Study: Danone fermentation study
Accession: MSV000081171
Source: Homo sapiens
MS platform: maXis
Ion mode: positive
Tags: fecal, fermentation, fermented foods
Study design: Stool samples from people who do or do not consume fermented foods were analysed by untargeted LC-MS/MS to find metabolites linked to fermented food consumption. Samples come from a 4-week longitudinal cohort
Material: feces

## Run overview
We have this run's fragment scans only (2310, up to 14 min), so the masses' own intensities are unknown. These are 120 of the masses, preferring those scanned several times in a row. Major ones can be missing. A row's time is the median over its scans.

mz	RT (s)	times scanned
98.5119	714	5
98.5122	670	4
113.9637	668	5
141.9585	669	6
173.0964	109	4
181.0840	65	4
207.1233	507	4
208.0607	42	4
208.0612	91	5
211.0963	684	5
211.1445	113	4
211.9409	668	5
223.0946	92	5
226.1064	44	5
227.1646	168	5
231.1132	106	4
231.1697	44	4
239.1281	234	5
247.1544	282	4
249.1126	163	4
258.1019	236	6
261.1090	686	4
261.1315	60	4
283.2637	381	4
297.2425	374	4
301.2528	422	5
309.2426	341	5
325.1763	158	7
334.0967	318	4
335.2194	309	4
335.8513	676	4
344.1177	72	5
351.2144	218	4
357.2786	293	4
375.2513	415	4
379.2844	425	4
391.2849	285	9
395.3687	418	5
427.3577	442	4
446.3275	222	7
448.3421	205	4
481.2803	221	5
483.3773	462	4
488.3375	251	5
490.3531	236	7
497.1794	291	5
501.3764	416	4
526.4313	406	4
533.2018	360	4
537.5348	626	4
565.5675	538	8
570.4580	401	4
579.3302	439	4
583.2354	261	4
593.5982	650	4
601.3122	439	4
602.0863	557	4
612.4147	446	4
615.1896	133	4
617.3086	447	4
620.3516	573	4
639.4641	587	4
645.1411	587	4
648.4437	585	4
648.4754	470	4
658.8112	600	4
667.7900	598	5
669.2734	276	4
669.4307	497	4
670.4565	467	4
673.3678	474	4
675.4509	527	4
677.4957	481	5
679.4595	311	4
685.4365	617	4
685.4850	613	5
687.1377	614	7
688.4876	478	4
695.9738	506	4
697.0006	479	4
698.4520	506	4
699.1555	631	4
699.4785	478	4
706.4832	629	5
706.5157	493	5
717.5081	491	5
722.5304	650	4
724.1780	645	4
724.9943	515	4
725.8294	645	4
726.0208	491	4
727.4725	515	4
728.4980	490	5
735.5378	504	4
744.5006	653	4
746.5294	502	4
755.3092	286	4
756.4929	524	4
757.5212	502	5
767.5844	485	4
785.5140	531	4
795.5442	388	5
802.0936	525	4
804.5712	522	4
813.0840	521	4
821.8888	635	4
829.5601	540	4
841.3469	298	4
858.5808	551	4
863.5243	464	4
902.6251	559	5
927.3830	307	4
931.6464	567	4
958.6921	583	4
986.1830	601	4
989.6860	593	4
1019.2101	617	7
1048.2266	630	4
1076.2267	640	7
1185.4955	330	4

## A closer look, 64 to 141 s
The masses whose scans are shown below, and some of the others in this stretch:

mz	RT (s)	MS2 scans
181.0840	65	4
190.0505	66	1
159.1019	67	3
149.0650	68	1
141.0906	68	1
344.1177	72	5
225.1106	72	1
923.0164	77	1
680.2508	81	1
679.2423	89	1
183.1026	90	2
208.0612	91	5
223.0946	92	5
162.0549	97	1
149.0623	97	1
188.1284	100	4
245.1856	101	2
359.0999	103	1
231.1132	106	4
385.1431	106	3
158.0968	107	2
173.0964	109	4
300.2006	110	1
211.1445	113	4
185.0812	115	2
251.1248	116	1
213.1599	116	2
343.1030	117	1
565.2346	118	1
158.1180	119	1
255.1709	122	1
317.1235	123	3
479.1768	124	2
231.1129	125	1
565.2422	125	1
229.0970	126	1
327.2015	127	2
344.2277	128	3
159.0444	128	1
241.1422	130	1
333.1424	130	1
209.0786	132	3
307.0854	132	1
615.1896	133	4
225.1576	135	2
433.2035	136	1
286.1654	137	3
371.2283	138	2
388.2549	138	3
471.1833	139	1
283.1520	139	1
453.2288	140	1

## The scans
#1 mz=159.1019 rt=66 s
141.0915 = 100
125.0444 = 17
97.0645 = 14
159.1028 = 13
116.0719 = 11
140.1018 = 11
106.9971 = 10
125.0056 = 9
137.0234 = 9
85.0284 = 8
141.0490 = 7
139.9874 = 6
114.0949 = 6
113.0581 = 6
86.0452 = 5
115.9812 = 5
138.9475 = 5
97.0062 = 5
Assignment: Ion C8H15O3+, likely [M+H]+ of C8H14O3; structure open.
Peak formulas, by exact mass:
85.0284 C4H5O2+ (C4H10O lost)
97.0645 C6H9O+ (C2H6O2 lost)
141.0915 C8H13O2+ (H2O lost)
159.1028 precursor

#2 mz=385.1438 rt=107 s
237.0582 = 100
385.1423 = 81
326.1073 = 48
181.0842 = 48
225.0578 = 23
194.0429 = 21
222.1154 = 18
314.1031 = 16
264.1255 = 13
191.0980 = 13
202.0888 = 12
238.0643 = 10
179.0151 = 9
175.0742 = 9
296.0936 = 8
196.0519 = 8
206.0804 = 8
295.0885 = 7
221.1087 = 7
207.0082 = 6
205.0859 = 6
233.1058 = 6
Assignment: Ion formula probably C17H25N2O6S+.

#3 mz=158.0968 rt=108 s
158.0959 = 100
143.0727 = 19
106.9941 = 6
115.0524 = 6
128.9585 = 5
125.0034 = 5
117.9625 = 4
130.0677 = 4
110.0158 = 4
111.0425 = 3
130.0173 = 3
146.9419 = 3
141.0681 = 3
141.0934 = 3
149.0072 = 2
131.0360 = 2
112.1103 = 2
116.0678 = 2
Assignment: Ion formula probably C11H12N+. Possibly formed in the source.

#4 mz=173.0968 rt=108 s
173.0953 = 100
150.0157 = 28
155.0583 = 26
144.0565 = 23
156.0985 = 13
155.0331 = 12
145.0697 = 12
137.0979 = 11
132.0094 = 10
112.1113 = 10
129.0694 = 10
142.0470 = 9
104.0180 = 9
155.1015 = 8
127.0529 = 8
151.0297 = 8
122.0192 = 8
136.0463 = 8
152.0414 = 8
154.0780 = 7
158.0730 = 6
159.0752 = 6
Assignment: Ion formula probably C12H13O+. Possibly formed in the source.

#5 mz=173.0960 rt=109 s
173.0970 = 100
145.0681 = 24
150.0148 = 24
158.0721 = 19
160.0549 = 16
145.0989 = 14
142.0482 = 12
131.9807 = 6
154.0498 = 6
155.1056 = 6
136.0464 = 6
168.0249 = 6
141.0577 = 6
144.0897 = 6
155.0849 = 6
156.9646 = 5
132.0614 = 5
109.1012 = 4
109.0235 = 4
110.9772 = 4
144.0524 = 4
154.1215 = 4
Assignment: Ion formula probably C12H13O+. Possibly formed in the source.

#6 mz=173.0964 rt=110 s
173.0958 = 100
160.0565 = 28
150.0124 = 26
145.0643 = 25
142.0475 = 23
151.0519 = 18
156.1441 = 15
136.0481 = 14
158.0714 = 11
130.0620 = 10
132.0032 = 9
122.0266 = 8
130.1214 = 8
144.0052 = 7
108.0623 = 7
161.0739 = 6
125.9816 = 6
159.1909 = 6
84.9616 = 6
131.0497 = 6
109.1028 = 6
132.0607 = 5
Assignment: Ion formula probably C12H13O+. Possibly formed in the source.

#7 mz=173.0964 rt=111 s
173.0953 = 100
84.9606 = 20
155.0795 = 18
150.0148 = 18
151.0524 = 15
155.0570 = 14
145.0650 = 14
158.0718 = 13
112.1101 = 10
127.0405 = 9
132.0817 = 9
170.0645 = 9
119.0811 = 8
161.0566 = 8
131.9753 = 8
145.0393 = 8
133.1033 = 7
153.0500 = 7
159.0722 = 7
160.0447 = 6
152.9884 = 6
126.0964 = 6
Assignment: Ion formula probably C12H13O+. Possibly formed in the source.

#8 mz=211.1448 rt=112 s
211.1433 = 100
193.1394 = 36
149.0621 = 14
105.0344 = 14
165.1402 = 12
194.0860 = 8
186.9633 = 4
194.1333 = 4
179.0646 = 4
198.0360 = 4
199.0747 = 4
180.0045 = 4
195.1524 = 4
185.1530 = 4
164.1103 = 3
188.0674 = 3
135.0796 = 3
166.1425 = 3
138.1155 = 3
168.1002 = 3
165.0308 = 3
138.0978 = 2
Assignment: The ion is C11H19N2O2+. A better scan would help confirm this.

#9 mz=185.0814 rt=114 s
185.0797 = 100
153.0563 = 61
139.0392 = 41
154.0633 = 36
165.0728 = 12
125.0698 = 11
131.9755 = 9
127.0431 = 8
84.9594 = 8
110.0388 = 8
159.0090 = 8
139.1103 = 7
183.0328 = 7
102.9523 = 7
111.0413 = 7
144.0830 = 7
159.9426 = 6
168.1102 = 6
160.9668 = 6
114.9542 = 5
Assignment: Ion C9H13O4+, likely [M+H]+ of C9H12O4; structure open.

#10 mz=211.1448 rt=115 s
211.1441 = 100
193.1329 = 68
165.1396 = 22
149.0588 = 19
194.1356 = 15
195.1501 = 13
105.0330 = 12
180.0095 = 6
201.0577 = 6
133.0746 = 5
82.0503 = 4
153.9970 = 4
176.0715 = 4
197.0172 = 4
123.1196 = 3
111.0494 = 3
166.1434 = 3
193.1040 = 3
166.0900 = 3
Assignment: The ion is C11H19N2O2+. A better scan would help confirm this.
Peak formulas, by exact mass:
105.0330 C7H5O+
165.1396 C10H17N2+ (CH2O2 lost)
193.1329 C11H17N2O+ (H2O lost)
211.1441 precursor

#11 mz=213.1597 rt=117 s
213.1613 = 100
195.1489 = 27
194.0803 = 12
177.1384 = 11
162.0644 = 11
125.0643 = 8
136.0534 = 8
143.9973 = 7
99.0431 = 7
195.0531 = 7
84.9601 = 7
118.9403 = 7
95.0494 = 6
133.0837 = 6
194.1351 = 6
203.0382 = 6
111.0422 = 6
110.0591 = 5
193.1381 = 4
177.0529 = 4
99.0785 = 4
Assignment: Ion formula probably C11H21N2O2+.

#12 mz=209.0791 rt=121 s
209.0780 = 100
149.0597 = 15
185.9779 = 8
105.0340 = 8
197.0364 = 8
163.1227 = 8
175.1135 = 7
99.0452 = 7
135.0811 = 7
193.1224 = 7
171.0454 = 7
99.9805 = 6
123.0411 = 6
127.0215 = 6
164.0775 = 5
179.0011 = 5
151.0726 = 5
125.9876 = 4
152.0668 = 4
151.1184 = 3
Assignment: Ion formula probably C9H14NaO4+. A better scan would help confirm this.

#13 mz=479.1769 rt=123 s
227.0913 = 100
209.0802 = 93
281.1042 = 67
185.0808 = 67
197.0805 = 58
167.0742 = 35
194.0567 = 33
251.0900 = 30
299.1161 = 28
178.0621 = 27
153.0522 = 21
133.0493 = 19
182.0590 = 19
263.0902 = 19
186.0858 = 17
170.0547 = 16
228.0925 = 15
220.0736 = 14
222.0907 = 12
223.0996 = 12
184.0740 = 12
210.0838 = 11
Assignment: Likely Kelampayoside A, COc1cc(OC2OC(COC3OCC(O)(CO)C3O)C(O)C(O)C2O)cc(OC)c1OC or a close isomer (C20H30O13, [M+H]+).
Peak formulas, by exact mass:
133.0493 C5H9O4+
178.0621 C10H10O3+•
185.0808 C9H13O4+
194.0567 C10H10O4+•
197.0805 C10H13O4+
209.0802 C11H13O4+
220.0736 C12H12O4+•
227.0913 C11H15O5+
Structure candidates for C20H30O13 [M+H]+, most likely first:
Kelampayoside A, COc1cc(OC2OC(COC3OCC(O)(CO)C3O)C(O)C(O)C2O)cc(OC)c1OC 24%
COc1cc(OC2OC(COC3OCC(O)C(O)C3O)C(O)C(O)C2O)cc(OC)c1OC 3%
none of these 73%

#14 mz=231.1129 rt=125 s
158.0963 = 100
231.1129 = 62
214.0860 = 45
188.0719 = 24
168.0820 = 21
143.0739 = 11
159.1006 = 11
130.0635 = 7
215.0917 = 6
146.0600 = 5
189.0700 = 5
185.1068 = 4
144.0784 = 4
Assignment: [M+H]+ of Tetrahydroharman-3-carboxylic acid (C13H14N2O2); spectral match. CC1NC(C(=O)O)Cc2c1[nH]c1ccccc21 No standard was run, so an isomer is possible.
Peak formulas, by exact mass:
143.0739 C10H9N+•
146.0600 C9H8NO+ (C4H7NO lost)
158.0963 C11H12N+ (C2H3NO2 lost)
168.0820 C12H10N+ (CH5NO2 lost)
214.0860 C13H12NO2+ (NH3 lost)
231.1129 precursor

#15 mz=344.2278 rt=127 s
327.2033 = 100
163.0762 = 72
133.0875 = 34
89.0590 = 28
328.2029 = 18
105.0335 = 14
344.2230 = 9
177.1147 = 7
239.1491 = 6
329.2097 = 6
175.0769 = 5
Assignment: The ion is C14H34NO8+.

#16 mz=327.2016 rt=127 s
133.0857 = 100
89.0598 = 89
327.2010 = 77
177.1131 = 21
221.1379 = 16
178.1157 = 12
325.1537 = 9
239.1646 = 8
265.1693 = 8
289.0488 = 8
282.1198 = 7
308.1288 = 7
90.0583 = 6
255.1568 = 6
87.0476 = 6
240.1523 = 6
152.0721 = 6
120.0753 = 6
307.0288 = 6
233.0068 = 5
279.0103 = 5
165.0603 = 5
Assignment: C14H30O8, seen as [M+H]+; assigned to heptaethylene glycol, OCCOCCOCCOCCOCCOCCOCCO. Likely class: Organooxygen compounds.
Peak formulas, by exact mass:
89.0598 C4H9O2+
133.0857 C6H13O3+
177.1131 C8H17O4+
221.1379 C10H21O5+
327.2010 precursor
Structure candidates for C14H30O8 [M+H]+, most likely first:
heptaethylene glycol, OCCOCCOCCOCCOCCOCCOCCO 99%
none of these 1%

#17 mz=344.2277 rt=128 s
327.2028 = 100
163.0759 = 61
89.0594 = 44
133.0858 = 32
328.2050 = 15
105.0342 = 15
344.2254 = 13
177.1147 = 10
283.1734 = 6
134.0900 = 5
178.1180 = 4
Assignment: Elutes with scan 16, and the two masses fit one molecule, C14H30O8, as [M+H]+ there and [M+NH4]+ here. Likely heptaethylene glycol, OCCOCCOCCOCCOCCOCCOCCO (C14H30O8, [M+NH4]+). Likely class: Organooxygen compounds.
Peak formulas, by exact mass:
89.0594 C4H9O2+
105.0342 C7H5O+
133.0858 C6H13O3+
163.0759 C10H11O2+
327.2028 C14H31O8+ (NH3 lost)
344.2254 precursor
Structure candidates for C14H30O8 [M+NH4]+, most likely first:
heptaethylene glycol, OCCOCCOCCOCCOCCOCCOCCO 90%
none of these 10%

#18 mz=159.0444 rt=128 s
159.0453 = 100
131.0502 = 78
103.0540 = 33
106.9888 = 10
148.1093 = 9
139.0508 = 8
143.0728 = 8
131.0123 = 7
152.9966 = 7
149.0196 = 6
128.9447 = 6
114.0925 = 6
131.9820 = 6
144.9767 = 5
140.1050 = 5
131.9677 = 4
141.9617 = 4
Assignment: Ion C10H7O2+, likely [M+H]+ of C10H6O2; structure open.
Peak formulas, by exact mass:
103.0540 C8H7+ (C2O2 lost)
131.0502 C9H7O+ (CO lost)
159.0453 precursor
Structure candidates for C10H6O2 [M+H]+, most likely first:
1,2-Naphthoquinone, O=C1C=Cc2ccccc2C1=O 36%
1,4-Naphthoquinone, O=C1C=CC(=O)c2ccccc21 11%
azulene-1,6-dione, O=C1C=Cc2ccc(=O)ccc21 6%
none of these 47%

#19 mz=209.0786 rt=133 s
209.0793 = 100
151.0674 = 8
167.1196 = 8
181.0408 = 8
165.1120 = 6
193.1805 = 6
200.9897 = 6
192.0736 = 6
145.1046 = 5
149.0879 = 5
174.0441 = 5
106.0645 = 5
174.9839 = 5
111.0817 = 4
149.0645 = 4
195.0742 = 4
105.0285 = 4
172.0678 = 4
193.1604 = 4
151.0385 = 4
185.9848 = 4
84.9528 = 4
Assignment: Ion formula probably C9H14NaO4+. A better scan would help confirm this.

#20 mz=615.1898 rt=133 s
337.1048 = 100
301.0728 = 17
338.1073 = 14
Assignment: No annotation.

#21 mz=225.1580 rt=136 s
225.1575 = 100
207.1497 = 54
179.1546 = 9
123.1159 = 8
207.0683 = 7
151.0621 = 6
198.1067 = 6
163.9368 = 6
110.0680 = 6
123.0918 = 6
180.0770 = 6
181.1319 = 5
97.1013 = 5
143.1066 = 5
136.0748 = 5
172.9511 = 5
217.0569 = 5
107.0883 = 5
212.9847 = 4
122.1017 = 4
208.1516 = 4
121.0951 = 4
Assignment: Small ions: 143.1066 C8H15O2+, 123.0918 C7H11N2+, 97.1013 C7H13+.

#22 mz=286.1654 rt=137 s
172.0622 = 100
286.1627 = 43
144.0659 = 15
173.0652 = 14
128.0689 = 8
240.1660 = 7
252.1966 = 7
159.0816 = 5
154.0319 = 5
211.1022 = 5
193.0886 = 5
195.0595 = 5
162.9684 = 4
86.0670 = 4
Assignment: Ion formula probably C14H24NO5+. A better scan would help confirm this. Much of the strong signal is not assigned to this ion.

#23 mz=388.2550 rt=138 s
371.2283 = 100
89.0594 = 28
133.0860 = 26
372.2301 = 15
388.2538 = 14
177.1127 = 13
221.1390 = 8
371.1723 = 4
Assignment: Likely Octaethylene glycol, OCCOCCOCCOCCOCCOCCOCCOCCO (C16H34O9, [M+NH4]+). Likely class: Organooxygen compounds.
Peak formulas, by exact mass:
89.0594 C4H9O2+
133.0860 C6H13O3+
177.1127 C8H17O4+
371.2283 C16H35O9+ (NH3 lost)
388.2538 precursor
Structure candidates for C16H34O9 [M+NH4]+, most likely first:
Octaethylene glycol, OCCOCCOCCOCCOCCOCCOCCOCCO 88%
none of these 12%

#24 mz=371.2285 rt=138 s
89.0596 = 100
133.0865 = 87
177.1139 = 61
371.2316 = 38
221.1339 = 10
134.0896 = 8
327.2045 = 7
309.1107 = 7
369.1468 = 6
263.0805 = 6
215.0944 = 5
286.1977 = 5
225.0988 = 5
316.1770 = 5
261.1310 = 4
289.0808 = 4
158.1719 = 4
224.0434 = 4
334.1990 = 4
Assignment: Appears at about the same time as scan 23, and together they fit one molecule, C16H34O9, as [M+NH4]+ there and [M+H]+ here. The ion is then C16H35O9+.
Peak formulas, by exact mass:
89.0596 C4H9O2+
133.0865 C6H13O3+
371.2316 precursor

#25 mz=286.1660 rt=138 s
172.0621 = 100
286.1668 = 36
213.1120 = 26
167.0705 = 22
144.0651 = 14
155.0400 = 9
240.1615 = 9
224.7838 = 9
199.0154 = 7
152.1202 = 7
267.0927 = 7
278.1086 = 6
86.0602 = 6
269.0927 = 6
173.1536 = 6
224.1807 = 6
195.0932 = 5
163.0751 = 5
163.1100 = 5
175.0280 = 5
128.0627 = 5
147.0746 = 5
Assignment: The ion is C14H24NO5+. A better scan would help confirm this.

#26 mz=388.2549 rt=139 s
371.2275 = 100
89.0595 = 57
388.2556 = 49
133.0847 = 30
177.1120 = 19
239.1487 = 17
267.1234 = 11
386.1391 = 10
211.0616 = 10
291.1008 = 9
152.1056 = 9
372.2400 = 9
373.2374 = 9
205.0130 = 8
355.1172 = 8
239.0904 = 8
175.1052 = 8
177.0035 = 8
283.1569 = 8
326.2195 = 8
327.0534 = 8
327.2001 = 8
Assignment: Likely Octaethylene glycol, OCCOCCOCCOCCOCCOCCOCCOCCO (C16H34O9, [M+NH4]+).
Peak formulas, by exact mass:
89.0595 C4H9O2+
177.1120 C8H17O4+
239.1487 C10H23O6+
371.2275 C16H35O9+ (NH3 lost)
388.2556 precursor
Structure candidates for C16H34O9 [M+NH4]+, most likely first:
Octaethylene glycol, OCCOCCOCCOCCOCCOCCOCCOCCO 83%
none of these 17%

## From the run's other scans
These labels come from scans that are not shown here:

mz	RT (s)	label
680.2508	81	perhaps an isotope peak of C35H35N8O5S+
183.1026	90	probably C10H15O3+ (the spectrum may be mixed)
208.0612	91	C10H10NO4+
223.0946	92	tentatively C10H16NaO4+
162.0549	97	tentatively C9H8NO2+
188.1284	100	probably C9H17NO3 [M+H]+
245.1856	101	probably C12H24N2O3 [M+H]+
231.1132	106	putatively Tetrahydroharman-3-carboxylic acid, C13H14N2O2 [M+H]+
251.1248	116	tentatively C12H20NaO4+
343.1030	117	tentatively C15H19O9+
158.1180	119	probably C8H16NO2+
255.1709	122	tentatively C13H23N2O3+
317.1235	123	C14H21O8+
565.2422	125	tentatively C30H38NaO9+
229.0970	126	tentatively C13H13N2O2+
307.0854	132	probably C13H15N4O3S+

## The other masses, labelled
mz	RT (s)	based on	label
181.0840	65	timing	probably [M+Na]+ of the molecule that gives 159.1019 (C8H14O3)
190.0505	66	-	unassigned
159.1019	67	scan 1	probably C8H14O3 [M+H]+
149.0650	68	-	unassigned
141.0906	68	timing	probably [M+H-H2O]+ of the molecule that gives 159.1019 (C8H14O3)
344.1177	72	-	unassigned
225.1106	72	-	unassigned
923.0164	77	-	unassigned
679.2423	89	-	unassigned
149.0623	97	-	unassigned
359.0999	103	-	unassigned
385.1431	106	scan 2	tentatively C17H25N2O6S+
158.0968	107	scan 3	tentatively C11H12N+
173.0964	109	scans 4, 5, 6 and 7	tentatively C12H13O+
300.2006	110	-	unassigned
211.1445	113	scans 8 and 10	probably C11H19N2O2+
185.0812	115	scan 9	probably C9H12O4 [M+H]+
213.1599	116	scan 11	tentatively C11H21N2O2+
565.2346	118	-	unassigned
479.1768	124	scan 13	likely Kelampayoside A or an isomer, C20H30O13 [M+H]+
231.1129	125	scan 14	putatively Tetrahydroharman-3-carboxylic acid, C13H14N2O2 [M+H]+
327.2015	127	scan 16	heptaethylene glycol, C14H30O8 [M+H]+, usually a lab contaminant
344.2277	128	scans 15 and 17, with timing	probably [M+NH4]+ of the molecule that gives 327.2015 (heptaethylene glycol), usually a lab contaminant
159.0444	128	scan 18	probably C10H6O2 [M+H]+
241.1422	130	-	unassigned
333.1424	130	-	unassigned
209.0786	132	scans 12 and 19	tentatively C9H14NaO4+
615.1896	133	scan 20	unassigned
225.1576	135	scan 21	unassigned
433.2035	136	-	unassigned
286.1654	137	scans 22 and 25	tentatively C14H24NO5+ (the spectrum may be mixed)
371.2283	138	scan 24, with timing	probably [M+H]+ of the molecule that gives 388.2549 (likely Octaethylene glycol), usually a lab contaminant
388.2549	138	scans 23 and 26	likely Octaethylene glycol, C16H34O9 [M+NH4]+, usually a lab contaminant
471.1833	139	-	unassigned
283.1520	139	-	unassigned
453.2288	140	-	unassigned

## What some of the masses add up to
- At 67 s, 3 masses probably come from one molecule, C8H14O3: 159.1019 [M+H]+, 181.0840 [M+Na]+ and 141.0906 [M+H-H2O]+.
- At 127 s, 2 masses probably come from one molecule, heptaethylene glycol (C14H30O8), usually a lab contaminant: 327.2015 [M+H]+ and 344.2277 [M+NH4]+.
- At 138 s, 2 masses probably come from one molecule, likely Octaethylene glycol (C16H34O9), usually a lab contaminant: 388.2549 [M+NH4]+ and 371.2283 [M+H]+.